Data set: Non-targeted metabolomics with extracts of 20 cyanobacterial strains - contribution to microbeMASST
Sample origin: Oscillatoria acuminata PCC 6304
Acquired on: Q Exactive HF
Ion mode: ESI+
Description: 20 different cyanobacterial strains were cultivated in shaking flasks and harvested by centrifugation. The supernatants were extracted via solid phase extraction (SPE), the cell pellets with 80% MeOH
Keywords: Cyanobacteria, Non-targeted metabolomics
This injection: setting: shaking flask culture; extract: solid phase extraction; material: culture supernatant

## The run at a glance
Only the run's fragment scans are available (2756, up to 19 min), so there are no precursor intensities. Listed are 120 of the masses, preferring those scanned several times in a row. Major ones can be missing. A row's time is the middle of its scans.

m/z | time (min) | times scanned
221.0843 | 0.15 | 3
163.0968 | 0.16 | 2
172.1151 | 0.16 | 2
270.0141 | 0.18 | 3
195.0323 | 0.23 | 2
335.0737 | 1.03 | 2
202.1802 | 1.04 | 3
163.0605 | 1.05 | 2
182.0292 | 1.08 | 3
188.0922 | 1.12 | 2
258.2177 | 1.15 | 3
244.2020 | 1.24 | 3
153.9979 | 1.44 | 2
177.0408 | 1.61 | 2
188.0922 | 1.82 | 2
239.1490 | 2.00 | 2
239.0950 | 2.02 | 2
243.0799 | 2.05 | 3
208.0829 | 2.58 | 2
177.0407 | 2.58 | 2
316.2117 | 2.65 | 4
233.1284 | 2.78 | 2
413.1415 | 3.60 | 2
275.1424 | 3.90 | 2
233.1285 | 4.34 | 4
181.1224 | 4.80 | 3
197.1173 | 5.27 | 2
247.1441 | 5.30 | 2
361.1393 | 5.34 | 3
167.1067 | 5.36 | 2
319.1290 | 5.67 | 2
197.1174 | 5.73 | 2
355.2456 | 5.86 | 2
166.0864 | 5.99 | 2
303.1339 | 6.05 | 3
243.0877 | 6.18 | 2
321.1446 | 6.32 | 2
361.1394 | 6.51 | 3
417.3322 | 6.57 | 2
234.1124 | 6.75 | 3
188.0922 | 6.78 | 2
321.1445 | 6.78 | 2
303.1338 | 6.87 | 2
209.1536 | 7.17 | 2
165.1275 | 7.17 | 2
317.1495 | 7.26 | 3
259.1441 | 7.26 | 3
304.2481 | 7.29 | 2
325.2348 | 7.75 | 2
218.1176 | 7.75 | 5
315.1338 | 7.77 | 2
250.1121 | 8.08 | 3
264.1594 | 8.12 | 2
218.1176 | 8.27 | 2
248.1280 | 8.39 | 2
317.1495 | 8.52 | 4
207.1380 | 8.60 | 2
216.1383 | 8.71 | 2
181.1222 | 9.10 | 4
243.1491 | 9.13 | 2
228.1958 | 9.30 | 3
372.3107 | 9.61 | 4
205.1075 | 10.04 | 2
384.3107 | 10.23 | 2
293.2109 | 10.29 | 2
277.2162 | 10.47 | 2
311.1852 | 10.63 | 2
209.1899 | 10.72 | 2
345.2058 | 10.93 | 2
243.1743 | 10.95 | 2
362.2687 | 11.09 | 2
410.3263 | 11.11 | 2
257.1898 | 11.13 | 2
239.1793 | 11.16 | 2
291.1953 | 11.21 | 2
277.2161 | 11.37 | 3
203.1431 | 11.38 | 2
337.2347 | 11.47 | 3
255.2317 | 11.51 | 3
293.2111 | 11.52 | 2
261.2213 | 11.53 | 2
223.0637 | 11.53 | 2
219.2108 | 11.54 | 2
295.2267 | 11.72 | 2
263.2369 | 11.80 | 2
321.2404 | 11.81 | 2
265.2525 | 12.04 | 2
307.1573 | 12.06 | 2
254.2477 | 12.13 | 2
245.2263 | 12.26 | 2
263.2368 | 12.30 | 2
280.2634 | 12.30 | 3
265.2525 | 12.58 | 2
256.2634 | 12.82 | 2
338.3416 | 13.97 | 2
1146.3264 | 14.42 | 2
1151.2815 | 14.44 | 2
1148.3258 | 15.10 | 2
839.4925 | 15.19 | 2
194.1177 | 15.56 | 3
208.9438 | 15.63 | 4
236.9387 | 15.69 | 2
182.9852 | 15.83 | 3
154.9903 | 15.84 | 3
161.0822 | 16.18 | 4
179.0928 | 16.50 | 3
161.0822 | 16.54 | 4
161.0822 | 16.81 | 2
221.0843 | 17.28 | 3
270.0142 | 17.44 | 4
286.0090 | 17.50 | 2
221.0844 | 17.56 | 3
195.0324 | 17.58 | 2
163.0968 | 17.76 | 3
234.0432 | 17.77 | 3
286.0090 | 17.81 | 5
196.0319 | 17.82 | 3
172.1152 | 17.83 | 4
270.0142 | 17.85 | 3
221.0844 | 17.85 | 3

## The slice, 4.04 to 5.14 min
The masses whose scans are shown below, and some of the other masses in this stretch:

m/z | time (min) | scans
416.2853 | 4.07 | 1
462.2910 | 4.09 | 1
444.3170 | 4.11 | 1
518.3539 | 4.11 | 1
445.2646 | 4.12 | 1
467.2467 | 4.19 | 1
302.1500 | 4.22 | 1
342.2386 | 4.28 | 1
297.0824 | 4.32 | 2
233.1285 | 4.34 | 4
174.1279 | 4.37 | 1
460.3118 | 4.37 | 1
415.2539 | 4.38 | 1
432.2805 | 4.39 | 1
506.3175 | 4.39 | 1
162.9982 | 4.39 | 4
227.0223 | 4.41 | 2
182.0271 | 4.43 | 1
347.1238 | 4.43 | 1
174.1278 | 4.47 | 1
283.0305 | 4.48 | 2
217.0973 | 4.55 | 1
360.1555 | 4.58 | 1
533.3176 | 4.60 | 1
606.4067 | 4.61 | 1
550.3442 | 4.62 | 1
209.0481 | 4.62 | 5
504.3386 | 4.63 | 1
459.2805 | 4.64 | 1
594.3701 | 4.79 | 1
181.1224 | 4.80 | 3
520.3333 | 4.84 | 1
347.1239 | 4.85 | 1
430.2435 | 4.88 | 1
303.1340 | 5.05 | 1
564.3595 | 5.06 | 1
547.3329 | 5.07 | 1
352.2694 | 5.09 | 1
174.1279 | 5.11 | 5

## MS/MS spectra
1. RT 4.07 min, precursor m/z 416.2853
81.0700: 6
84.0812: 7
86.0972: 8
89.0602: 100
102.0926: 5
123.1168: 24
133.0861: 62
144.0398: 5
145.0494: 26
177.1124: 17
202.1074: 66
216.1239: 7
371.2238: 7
Best ion formula, uncertain: C18H42NO9+. Likely class: Organooxygen compounds. This scan alone may not settle the call.
Annotated peaks: 81.0700: C6H9+; 89.0602: C4H9O2+; 123.1168: C9H15+; 133.0861: C6H13O3+; 145.0494: C6H9O4+; 177.1124: C8H17O4+; 202.1074: C9H16NO4+; 216.1239: C10H18NO4+

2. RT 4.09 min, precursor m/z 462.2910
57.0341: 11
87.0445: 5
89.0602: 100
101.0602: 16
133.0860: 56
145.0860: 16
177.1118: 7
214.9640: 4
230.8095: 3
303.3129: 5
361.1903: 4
C19H44NO11+; most likely C19H40O11 as [M+NH4]+. No structure assigned. Likely class: Glycerolipids.
Annotated peaks: 57.0341: C3H5O+; 87.0445: C4H7O2+; 89.0602: C4H9O2+; 101.0602: C5H9O2+; 133.0860: C6H13O3+; 145.0860: C7H13O3+; 177.1118: C8H17O4+
Structure candidates for C19H40O11 [M+NH4]+, most likely first: OCCOCCOCCOCCOCC(O)COCCOCCOCCOCCO (in silico) 0.06; OCCOCCOCCOCCOCCOCC(O)COCCOCCOCCO (in silico) 0.05; something else 0.89

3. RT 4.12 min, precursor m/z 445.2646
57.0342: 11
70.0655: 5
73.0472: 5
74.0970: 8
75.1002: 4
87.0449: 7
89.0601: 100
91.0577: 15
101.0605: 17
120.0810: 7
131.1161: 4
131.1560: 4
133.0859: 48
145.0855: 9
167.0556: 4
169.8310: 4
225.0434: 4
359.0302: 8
Appears at about the same time as scan 2, and together they fit one molecule, C19H40O11, as [M+NH4]+ there and [M+H]+ here. So this ion is probably C19H41O11+.
Annotated peaks: 57.0342: C3H5O+; 87.0449: C4H7O2+; 89.0601: C4H9O2+; 101.0605: C5H9O2+; 133.0859: C6H13O3+; 145.0855: C7H13O3+

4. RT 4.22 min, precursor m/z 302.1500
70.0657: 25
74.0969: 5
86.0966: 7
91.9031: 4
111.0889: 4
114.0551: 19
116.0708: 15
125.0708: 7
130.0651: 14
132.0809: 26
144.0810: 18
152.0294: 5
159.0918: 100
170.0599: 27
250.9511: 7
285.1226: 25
[M+H]+ of C16H19N3O3; probably trp-pro, NC(Cc1c[nH]c2ccccc12)C(=O)N1CCCC1C(=O)O or a near isomer. Likely class: Carboxylic acids and derivatives.
Annotated peaks: 70.0657: C4H8N+; 74.0969: C4H12N+; 86.0966: C5H12N+; 114.0551: C5H8NO2+; 116.0708: C5H10NO2+; 125.0708: C6H9N2O+; 130.0651: C9H8N+; 132.0809: C9H10N+; 144.0810: C10H10N+; 159.0918: C10H11N2+; 170.0599: C11H8NO+

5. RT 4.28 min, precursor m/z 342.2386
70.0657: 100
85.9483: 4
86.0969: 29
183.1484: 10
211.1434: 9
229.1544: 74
Putatively diprotin A (C17H31N3O4, [M+H]+): CCC(C)C(N)C(=O)N1CCCC1C(=O)NC(C(=O)O)C(C)CC Isomers are not excluded. Belongs to Organic acids and derivatives > Carboxylic acids and derivatives.
Annotated peaks: 70.0657: C4H8N+; 86.0969: C5H12N+; 229.1544: C11H21N2O3+

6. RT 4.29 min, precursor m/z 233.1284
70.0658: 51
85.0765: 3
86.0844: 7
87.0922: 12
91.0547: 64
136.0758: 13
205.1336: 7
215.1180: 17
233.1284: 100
C13H17N2O2+; most likely C13H16N2O2 as [M+H]+. No structure assigned.
Annotated peaks: 70.0658: C4H8N+; 85.0765: C4H9N2+; 87.0922: C4H11N2+; 91.0547: C7H7+; 136.0758: C8H10NO+ (loss of C5H7NO); 205.1336: C12H17N2O+ (loss of CO); 215.1180: C13H15N2O+ (loss of H2O); 233.1284: C13H17N2O2+ precursor
Structure candidates for C13H16N2O2 [M+H]+, most likely first: N-(2-oxopiperidin-3-yl)-2-phenylacetamide, O=C(Cc1ccccc1)NC1CCCNC1=O 0.14; something else 0.86

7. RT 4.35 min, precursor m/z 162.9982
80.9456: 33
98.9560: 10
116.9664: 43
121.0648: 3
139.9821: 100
Likely inorganic or metal-containing ion.

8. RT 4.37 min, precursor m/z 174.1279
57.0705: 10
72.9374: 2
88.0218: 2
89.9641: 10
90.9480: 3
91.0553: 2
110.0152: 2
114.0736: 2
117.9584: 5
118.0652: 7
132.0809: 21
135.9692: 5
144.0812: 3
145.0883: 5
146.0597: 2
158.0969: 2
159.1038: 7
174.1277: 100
Tentatively 2,2,4-Trimethyl-1,2-dihydroquinoline, CC1=CC(C)(C)Nc2ccccc21 (C12H15N, [M+H]+).
Annotated peaks: 57.0705: C4H9+; 91.0553: C7H7+ (loss of C5H9N); 118.0652: C8H8N+ (loss of C4H8); 132.0809: C9H10N+ (loss of C3H6); 144.0812: C10H10N+ (loss of C2H6); 145.0883: C10H11N+•; 158.0969: C11H12N+ (loss of CH4); 159.1038: C11H13N+•; 174.1277: C12H16N+ precursor
Structure candidates for C12H15N [M+H]+, most likely first: 2,2,4-Trimethyl-1,2-dihydroquinoline, CC1=CC(C)(C)Nc2ccccc21 0.60; 3-tert-butyl-1H-indole, CC(C)(C)c1c[nH]c2ccccc12 0.06; 2-tert-butyl-3H-indole, CC(C)(C)C1=Nc2ccccc2C1 0.04; something else 0.30

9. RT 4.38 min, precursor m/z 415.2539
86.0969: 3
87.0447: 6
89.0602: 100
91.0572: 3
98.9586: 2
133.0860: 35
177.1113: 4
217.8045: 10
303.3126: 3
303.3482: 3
[M+H]+ of C18H38O10: Nonaethylene glycol, OCCOCCOCCOCCOCCOCCOCCOCCOCCO. Likely class: Organooxygen compounds.
Annotated peaks: 87.0447: C4H7O2+; 89.0602: C4H9O2+ (*CCOCCO); 133.0860: C6H13O3+ (*CCOCCOCCO)
Structure candidates for C18H38O10 [M+H]+, most likely first: Nonaethylene glycol, OCCOCCOCCOCCOCCOCCOCCOCCOCCO 0.90; something else 0.10

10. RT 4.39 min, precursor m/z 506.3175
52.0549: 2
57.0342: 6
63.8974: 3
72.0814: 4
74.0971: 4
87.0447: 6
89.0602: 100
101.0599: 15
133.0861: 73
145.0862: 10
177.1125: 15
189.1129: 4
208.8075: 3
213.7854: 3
C21H48NO12+; most likely C21H44O12 as [M+NH4]+. No structure assigned.
Annotated peaks: 57.0342: C3H5O+; 87.0447: C4H7O2+; 89.0602: C4H9O2+; 101.0599: C5H9O2+; 133.0861: C6H13O3+; 145.0862: C7H13O3+; 177.1125: C8H17O4+; 189.1129: C9H17O4+
Structure candidates for C21H44O12 [M+NH4]+, most likely first: OCCOCCOCCOCCOCCOCC(O)COCCOCCOCCOCCO (in silico) 0.06; OCCOCCOCCOCCOCCOCCOCC(O)COCCOCCOCCO (in silico) 0.06; something else 0.88

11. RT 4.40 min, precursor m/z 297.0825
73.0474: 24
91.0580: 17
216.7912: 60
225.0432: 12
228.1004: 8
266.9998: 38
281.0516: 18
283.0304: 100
Reads as iron adduct ion (FeC10H25O4S+).

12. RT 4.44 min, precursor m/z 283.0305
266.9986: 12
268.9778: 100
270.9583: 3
Likely inorganic or metal-containing ion.

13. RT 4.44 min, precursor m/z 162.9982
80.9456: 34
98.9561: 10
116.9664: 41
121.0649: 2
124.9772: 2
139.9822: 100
Likely inorganic or metal-containing ion.

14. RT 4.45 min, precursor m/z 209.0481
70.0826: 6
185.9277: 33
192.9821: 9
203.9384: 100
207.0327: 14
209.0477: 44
Likely inorganic or metal-containing ion.

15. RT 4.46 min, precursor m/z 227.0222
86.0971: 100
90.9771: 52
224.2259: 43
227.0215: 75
Likely inorganic or metal-containing ion. This scan alone may not settle the call.

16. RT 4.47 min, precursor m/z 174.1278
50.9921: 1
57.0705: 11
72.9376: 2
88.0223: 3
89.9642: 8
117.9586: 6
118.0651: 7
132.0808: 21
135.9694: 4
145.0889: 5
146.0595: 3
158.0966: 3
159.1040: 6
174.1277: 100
Tentatively 2,2,4-Trimethyl-1,2-dihydroquinoline, CC1=CC(C)(C)Nc2ccccc21 (C12H15N, [M+H]+).
Annotated peaks: 57.0705: C4H9+; 118.0651: C8H8N+ (loss of C4H8); 132.0808: C9H10N+ (loss of C3H6); 145.0889: C10H11N+•; 158.0966: C11H12N+ (loss of CH4); 159.1040: C11H13N+•; 174.1277: C12H16N+ precursor
Structure candidates for C12H15N [M+H]+, most likely first: 2,2,4-Trimethyl-1,2-dihydroquinoline, CC1=CC(C)(C)Nc2ccccc21 0.59; 3-tert-butyl-1H-indole, CC(C)(C)c1c[nH]c2ccccc12 0.06; 2-tert-butyl-3H-indole, CC(C)(C)C1=Nc2ccccc2C1 0.04; something else 0.31

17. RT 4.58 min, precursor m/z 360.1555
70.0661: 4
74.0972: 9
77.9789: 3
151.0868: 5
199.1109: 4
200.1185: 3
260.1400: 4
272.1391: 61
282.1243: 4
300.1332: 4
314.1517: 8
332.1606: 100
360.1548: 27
C18H22N3O5+; most likely C18H21N3O5 as [M+H]+. No structure assigned.
Annotated peaks: 74.0972: C4H12N+; 151.0868: C8H11N2O+; 260.1400: C14H18N3O2+; 282.1243: C16H16N3O2+ (loss of C2H6O3); 314.1517: C17H20N3O3+ (loss of CH2O2); 332.1606: C17H22N3O4+ (loss of CO); 360.1548: C18H22N3O5+ precursor

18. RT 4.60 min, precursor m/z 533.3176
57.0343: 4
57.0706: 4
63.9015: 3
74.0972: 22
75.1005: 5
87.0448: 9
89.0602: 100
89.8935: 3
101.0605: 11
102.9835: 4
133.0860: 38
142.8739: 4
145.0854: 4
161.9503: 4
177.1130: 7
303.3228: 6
C23H49O13+; most likely C23H48O13 as [M+H]+. No structure assigned.
Annotated peaks: 57.0343: C3H5O+; 57.0706: C4H9+; 87.0448: C4H7O2+; 89.0602: C4H9O2+; 101.0605: C5H9O2+; 133.0860: C6H13O3+; 177.1130: C8H17O4+

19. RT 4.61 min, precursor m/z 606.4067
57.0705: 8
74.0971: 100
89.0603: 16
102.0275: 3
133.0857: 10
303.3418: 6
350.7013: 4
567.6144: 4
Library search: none. Formula: undetermined. Fragments with one fitting formula: 89.0603 C4H9O2+, 74.0971 C4H12N+, 57.0705 C4H9+. Possible markers: 89.0603 (polyethylene glycol unit).

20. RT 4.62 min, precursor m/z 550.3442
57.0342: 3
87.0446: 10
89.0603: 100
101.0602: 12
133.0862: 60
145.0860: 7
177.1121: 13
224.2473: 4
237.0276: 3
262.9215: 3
Appears at about the same time as scan 18, and the two masses fit one molecule, C23H48O13, as [M+H]+ there and [M+NH4]+ here. Tentatively OCCOCCOCCOCC(COCCOCCO)(COCCOCCO)COCCOCCO or a related isomer (C23H48O13, [M+NH4]+).
Annotated peaks: 87.0446: C4H7O2+; 89.0603: C4H9O2+; 101.0602: C5H9O2+; 133.0862: C6H13O3+; 145.0860: C7H13O3+; 177.1121: C8H17O4+

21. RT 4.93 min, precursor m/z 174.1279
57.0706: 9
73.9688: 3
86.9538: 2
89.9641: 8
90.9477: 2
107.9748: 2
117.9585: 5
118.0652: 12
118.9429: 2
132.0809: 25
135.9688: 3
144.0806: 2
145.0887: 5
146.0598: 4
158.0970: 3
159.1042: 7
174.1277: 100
Tentatively 2,2,4-Trimethyl-1,2-dihydroquinoline, CC1=CC(C)(C)Nc2ccccc21 (C12H15N, [M+H]+).
Annotated peaks: 57.0706: C4H9+; 118.0652: C8H8N+ (loss of C4H8); 132.0809: C9H10N+ (loss of C3H6); 144.0806: C10H10N+ (loss of C2H6); 145.0887: C10H11N+•; 158.0970: C11H12N+ (loss of CH4); 159.1042: C11H13N+•; 174.1277: C12H16N+ precursor
Structure candidates for C12H15N [M+H]+, most likely first: 2,2,4-Trimethyl-1,2-dihydroquinoline, CC1=CC(C)(C)Nc2ccccc21 0.60; 3-tert-butyl-1H-indole, CC(C)(C)c1c[nH]c2ccccc12 0.06; 2-tert-butyl-3H-indole, CC(C)(C)C1=Nc2ccccc2C1 0.04; something else 0.30

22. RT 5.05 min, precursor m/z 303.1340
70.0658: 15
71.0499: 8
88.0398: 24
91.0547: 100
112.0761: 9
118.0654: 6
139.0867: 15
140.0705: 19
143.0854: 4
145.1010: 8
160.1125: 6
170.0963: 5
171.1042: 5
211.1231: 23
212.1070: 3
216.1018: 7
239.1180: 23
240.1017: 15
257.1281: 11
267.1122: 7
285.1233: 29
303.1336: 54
Ion formula C16H19N2O4+; adduct and structure open.
Annotated peaks: 70.0658: C4H8N+; 71.0499: C4H7O+; 88.0398: C3H6NO2+; 91.0547: C7H7+; 112.0761: C6H10NO+; 118.0654: C8H8N+; 139.0867: C7H11N2O+; 140.0705: C7H10NO2+; 145.1010: C11H13+; 160.1125: C11H14N+; 170.0963: C12H12N+; 211.1231: C14H15N2+ (loss of C2H4O4); 216.1018: C13H14NO2+ (loss of C3H5NO2); 239.1180: C15H15N2O+ (loss of CH2O2 + H2O); 240.1017: C15H14NO2+ (loss of CH5NO2); 285.1233: C16H17N2O3+ (loss of H2O); 303.1336: C16H19N2O4+ precursor

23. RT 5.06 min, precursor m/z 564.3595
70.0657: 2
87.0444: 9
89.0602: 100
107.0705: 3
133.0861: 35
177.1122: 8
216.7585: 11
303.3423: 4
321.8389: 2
[M+NH4]+ of C24H50O13: dodecaethylene glycol, OCCOCCOCCOCCOCCOCCOCCOCCOCCOCCOCCOCCO. Likely class: Organooxygen compounds.
Annotated peaks: 87.0444: C4H7O2+; 89.0602: C4H9O2+ (*CCOCCO); 133.0861: C6H13O3+ (*CCOCCOCCO); 177.1122: C8H17O4+ (*CCOCCOCCOCCO)
Structure candidates for C24H50O13 [M+NH4]+, most likely first: dodecaethylene glycol, OCCOCCOCCOCCOCCOCCOCCOCCOCCOCCOCCOCCO 0.95; something else 0.05

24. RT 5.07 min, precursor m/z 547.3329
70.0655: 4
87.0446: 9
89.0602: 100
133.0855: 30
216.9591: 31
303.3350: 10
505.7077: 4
Appears at about the same time as scan 23, and together they fit one molecule, C24H50O13, as [M+NH4]+ there and [M+H]+ here. Tentatively dodecaethylene glycol, OCCOCCOCCOCCOCCOCCOCCOCCOCCOCCOCCOCCO (C24H50O13, [M+H]+). This ion alone may not settle the call.
Annotated peaks: 87.0446: C4H7O2+; 89.0602: C4H9O2+; 133.0855: C6H13O3+

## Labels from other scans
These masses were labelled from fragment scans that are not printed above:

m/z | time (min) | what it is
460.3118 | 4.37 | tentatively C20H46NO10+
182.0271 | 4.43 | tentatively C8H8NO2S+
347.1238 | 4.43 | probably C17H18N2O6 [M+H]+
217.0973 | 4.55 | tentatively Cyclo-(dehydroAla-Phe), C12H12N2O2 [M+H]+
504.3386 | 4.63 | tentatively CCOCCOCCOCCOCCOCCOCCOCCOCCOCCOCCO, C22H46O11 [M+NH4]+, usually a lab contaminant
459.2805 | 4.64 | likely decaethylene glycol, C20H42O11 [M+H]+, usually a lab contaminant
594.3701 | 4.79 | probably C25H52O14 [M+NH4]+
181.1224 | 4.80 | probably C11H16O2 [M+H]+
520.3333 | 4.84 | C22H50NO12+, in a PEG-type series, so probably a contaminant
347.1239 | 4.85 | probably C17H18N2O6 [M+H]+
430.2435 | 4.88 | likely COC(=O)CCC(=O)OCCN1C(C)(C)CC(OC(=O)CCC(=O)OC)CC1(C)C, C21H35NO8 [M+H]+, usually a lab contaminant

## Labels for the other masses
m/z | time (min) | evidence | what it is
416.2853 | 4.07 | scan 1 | tentatively C18H42NO9+
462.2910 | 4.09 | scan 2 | probably C19H40O11 [M+NH4]+
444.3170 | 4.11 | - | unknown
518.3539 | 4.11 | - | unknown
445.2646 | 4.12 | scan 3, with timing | probably [M+H]+ of the molecule that gives 462.2910 (C19H40O11)
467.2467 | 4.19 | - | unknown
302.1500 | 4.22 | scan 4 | likely trp-pro or an isomer, C16H19N3O3 [M+H]+
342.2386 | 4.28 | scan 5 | putatively diprotin A or an isomer, C17H31N3O4 [M+H]+
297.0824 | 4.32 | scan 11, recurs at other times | probably an iron adduct ion (perhaps background, or a peak's tail)
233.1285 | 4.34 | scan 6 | probably C13H16N2O2 [M+H]+
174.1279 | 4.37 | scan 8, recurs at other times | tentatively 2,2,4-Trimethyl-1,2-dihydroquinoline, C12H15N [M+H]+, usually a lab contaminant (perhaps background, or a peak's tail)
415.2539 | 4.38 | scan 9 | Nonaethylene glycol, C18H38O10 [M+H]+, usually a lab contaminant
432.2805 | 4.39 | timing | probably [M+NH4]+ of the molecule that gives 415.2539 (Nonaethylene glycol), usually a lab contaminant
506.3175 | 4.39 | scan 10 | probably C21H44O12 [M+NH4]+
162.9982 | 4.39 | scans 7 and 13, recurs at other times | probably an inorganic or metal-containing ion (perhaps background, or a peak's tail)
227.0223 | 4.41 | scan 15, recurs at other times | probably an inorganic or metal-containing ion (perhaps background, or a peak's tail)
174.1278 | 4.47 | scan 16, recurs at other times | tentatively 2,2,4-Trimethyl-1,2-dihydroquinoline, C12H15N [M+H]+, usually a lab contaminant (perhaps background, or a peak's tail)
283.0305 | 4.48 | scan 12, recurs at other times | probably an inorganic or metal-containing ion (perhaps background, or a peak's tail)
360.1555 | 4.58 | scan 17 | probably C18H21N3O5 [M+H]+
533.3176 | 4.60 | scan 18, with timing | probably [M+H]+ of the molecule that gives 550.3442 (tentatively OCCOCCOCCOCC(COCCOCCO)(COCCOCCO)COCCOCCO or an isomer), usually a lab contaminant
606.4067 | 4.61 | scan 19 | unknown
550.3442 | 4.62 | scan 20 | tentatively OCCOCCOCCOCC(COCCOCCO)(COCCOCCO)COCCOCCO or an isomer, C23H48O13 [M+NH4]+, usually a lab contaminant
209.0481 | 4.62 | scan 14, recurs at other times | probably an inorganic or metal-containing ion (perhaps background, or a peak's tail)
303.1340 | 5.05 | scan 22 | C16H19N2O4+
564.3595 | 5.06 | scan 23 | dodecaethylene glycol, C24H50O13 [M+NH4]+, usually a lab contaminant
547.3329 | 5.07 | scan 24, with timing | probably [M+H]+ of the molecule that gives 564.3595 (dodecaethylene glycol), usually a lab contaminant
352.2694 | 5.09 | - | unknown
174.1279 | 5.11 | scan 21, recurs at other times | tentatively 2,2,4-Trimethyl-1,2-dihydroquinoline, C12H15N [M+H]+, usually a lab contaminant (perhaps background, or a peak's tail)

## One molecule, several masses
- At 4.09 min, 2 masses probably come from one molecule, C19H40O11: 462.2910 [M+NH4]+ and 445.2646 [M+H]+.
- At 4.38 min, 2 masses probably come from one molecule, Nonaethylene glycol (C18H38O10), usually a lab contaminant: 415.2539 [M+H]+ and 432.2805 [M+NH4]+.
- At 4.62 min, 2 masses probably come from one molecule, tentatively OCCOCCOCCOCC(COCCOCCO)(COCCOCCO)COCCOCCO or an isomer (C23H48O13), usually a lab contaminant: 550.3442 [M+NH4]+ and 533.3176 [M+H]+.
- At 5.06 min, 2 masses probably come from one molecule, dodecaethylene glycol (C24H50O13), usually a lab contaminant: 564.3595 [M+NH4]+ and 547.3329 [M+H]+.